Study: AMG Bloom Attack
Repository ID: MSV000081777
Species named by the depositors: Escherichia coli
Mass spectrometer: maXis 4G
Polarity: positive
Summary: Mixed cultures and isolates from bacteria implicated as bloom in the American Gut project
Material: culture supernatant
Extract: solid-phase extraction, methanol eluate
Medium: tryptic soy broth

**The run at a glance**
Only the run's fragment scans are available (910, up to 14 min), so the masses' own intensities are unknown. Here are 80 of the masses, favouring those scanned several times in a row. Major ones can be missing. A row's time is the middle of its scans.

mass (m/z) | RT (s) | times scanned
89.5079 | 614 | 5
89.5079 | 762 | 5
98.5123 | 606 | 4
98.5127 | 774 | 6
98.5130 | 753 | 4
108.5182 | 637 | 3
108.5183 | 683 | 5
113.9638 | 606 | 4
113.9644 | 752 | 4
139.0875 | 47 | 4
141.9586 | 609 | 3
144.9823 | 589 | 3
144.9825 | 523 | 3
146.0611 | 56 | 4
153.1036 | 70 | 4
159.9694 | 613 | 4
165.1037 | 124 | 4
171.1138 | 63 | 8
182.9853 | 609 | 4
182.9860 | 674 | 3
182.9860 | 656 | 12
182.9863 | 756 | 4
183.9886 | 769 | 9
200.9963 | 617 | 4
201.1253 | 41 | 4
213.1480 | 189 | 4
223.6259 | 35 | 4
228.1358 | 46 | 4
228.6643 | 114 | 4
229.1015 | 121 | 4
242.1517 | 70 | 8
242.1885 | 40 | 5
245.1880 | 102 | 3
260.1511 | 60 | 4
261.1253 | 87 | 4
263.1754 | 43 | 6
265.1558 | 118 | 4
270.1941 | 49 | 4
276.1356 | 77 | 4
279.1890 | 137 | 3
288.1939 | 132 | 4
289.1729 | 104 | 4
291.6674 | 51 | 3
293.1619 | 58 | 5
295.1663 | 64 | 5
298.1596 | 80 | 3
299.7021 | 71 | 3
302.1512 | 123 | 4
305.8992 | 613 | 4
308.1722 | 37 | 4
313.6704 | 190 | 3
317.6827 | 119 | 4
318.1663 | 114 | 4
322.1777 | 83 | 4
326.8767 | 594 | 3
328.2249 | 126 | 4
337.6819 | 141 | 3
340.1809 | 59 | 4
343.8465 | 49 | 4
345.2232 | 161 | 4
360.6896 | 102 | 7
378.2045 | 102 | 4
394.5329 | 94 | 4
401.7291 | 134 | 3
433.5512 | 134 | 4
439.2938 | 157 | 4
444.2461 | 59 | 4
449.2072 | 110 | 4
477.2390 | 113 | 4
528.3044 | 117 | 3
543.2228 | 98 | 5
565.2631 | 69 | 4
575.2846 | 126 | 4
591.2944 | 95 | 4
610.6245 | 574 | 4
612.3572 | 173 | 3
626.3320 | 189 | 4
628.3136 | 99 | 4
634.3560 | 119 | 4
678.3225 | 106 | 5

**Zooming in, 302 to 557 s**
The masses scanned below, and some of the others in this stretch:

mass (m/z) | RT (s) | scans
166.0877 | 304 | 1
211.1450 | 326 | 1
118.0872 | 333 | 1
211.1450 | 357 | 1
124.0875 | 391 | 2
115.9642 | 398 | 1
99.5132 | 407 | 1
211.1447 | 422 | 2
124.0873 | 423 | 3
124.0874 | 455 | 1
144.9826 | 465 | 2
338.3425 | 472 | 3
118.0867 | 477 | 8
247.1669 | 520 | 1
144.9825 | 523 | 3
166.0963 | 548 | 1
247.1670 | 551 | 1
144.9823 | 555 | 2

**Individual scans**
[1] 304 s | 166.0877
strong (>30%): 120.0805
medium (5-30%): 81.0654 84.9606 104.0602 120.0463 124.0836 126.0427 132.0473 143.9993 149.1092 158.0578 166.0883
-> Ion C9H12NO2+, likely [M+H]+ of C9H11NO2; structure open. (p = 0.79).
Structure candidates for C9H11NO2 [M+H]+, most likely first:
  Phenylalanine, NC(Cc1ccccc1)C(=O)O (26%)
  none of these (74%)
Peak assignments:
  120.0805 C8H10N+

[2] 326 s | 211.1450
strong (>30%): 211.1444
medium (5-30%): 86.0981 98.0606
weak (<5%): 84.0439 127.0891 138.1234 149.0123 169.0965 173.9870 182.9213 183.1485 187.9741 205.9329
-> Ion C11H19N2O2+, likely [M+H]+ of C11H18N2O2; structure open.

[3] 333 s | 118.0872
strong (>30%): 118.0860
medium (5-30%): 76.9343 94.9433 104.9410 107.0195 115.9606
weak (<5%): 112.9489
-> Ion formula probably C5H12NO2+.

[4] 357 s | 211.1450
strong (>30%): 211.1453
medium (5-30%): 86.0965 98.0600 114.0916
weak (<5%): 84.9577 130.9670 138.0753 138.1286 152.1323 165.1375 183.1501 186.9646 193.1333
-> Tentatively Cyclo(proline-leucine), CC(C)CC1NC(=O)C2CCCN2C1=O or a related isomer (C11H18N2O2, [M+H]+). (p = 0.63). Class: Carboxylic acids and derivatives.
Structure candidates for C11H18N2O2 [M+H]+, most likely first:
  Cyclo(proline-leucine), CC(C)CC1NC(=O)C2CCCN2C1=O (43%)
  CCCCC1NC(=O)C2CCCN2C1=O (16%)
  none of these (41%)
Peak assignments:
  211.1453 C11H19N2O2+ precursor
  193.1333 C11H17N2O+
  183.1501 C10H19N2O+
  165.1375 C10H17N2+
  138.1286 C9H16N+
  114.0916 C6H12NO+
  98.0600 C5H8NO+
  86.0965 C5H12N+

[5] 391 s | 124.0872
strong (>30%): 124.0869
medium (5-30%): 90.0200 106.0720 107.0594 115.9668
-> Composition C6H10N3+; not identified further. A better scan would help confirm this.

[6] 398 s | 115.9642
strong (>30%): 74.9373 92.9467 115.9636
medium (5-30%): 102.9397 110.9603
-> Likely inorganic or metal-containing ion. (p = 0.80)

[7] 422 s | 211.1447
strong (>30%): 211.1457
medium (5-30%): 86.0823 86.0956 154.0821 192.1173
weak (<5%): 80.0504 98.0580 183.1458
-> Ion C11H19N2O2+, likely [M+H]+ of C11H18N2O2; structure open.

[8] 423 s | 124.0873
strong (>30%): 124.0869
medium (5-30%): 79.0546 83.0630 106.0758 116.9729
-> Ion formula probably C6H10N3+.

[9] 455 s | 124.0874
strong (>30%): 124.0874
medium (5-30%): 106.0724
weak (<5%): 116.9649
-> Composition C6H10N3+; not identified further. A better scan would help confirm this.

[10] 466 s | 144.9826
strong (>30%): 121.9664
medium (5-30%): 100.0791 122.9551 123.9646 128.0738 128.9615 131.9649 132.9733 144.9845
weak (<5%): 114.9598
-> Likely inorganic or metal-containing ion. (p = 0.80)

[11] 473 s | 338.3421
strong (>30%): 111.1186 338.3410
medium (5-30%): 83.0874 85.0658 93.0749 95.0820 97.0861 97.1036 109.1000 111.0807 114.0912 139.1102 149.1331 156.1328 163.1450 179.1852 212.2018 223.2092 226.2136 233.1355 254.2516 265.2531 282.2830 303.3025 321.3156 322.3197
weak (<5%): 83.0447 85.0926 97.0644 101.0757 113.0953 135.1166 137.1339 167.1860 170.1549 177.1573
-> Composition C22H44NO+; not identified further.

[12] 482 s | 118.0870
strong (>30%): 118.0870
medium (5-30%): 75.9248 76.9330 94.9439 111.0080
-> Ion formula probably C5H12NO2+.

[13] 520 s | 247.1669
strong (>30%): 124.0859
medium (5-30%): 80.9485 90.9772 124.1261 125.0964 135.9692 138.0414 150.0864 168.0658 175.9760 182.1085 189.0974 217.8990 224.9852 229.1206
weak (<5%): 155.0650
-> Ion formula probably C16H23O2+. A better scan would help confirm this. Some main peaks are unassigned, so the spectrum may be mixed.

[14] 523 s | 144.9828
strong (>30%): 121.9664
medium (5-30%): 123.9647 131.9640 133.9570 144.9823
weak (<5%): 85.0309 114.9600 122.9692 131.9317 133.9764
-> Likely inorganic or metal-containing ion. (p = 0.80)

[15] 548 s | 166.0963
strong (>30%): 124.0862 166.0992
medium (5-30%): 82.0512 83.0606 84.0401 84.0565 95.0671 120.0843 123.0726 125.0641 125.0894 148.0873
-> Neutral losses: C2H2O to 124.0862. Candidate ion formulas, none certain: C8H12N3O+ 0.65. If right, neutral C8H11N3O, [M+H]+. Under C8H12N3O+: assigned ions: 148.0873 C8H10N3+, 124.0862 C6H10N3+, 83.0606 C4H7N2+. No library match.

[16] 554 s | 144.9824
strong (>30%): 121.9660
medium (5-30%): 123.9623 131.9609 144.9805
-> Likely inorganic or metal-containing ion. (p = 0.80)

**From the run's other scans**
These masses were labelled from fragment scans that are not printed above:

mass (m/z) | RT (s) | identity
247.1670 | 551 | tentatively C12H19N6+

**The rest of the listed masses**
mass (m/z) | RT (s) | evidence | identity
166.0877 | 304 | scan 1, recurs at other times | probably C9H11NO2 [M+H]+ (perhaps background, or a peak's tail)
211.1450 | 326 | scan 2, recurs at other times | probably C11H18N2O2 [M+H]+ (perhaps background, or a peak's tail)
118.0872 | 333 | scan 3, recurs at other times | tentatively C5H12NO2+ (perhaps background, or a peak's tail)
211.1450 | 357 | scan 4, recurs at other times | tentatively Cyclo(proline-leucine) or an isomer, C11H18N2O2 [M+H]+ (perhaps background, or a peak's tail)
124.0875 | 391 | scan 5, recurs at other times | probably C6H10N3+ (perhaps background, or a peak's tail)
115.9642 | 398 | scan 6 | probably an inorganic or metal-containing ion
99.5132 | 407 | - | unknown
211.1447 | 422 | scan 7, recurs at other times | probably C11H18N2O2 [M+H]+ (perhaps background, or a peak's tail)
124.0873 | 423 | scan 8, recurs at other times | tentatively C6H10N3+ (perhaps background, or a peak's tail)
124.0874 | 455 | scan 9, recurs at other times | probably C6H10N3+ (perhaps background, or a peak's tail)
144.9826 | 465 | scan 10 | probably an inorganic or metal-containing ion
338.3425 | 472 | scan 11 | probably C22H44NO+
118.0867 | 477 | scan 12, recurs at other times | tentatively C5H12NO2+ (perhaps background, or a peak's tail)
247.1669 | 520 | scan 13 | tentatively C16H23O2+ (the spectrum may be mixed)
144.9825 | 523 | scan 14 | probably an inorganic or metal-containing ion
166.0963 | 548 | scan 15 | unknown
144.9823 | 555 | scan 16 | probably an inorganic or metal-containing ion